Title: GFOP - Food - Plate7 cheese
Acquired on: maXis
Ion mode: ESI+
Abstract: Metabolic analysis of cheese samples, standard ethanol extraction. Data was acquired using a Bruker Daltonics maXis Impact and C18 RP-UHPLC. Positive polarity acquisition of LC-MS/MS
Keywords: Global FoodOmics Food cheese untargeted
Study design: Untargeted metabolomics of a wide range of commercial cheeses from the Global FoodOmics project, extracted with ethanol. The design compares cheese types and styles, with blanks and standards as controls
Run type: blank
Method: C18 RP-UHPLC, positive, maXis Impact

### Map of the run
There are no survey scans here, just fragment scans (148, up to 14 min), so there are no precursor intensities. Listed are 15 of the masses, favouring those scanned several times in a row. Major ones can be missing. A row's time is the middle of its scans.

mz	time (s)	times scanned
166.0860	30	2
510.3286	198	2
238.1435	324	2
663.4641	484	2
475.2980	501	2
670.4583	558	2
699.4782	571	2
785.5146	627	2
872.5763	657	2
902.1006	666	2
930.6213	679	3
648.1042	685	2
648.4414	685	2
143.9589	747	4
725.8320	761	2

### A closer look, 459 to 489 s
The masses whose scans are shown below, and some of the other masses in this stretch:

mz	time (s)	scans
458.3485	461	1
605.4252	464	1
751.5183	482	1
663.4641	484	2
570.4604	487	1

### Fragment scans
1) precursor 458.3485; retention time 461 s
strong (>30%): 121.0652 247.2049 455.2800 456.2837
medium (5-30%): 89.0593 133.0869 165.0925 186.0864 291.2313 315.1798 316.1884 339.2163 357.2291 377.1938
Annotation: Composition C25H48NO6+; not identified further. A better scan would help confirm this. Some main peaks are unassigned, so the spectrum may be mixed.

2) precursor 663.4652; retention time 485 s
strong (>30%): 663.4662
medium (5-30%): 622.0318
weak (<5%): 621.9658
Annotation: Ion formula probably C33H68NaO11+. This ion alone may not settle the call.

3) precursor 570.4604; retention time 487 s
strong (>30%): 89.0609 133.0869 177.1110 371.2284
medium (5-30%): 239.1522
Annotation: Ion formula probably C29H64NO9+. A better scan would help confirm this.

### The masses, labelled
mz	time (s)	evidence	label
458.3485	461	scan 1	probably C25H48NO6+ (the spectrum may be mixed)
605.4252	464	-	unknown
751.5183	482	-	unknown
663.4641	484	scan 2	tentatively C33H68NaO11+
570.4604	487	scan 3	tentatively C29H64NO9+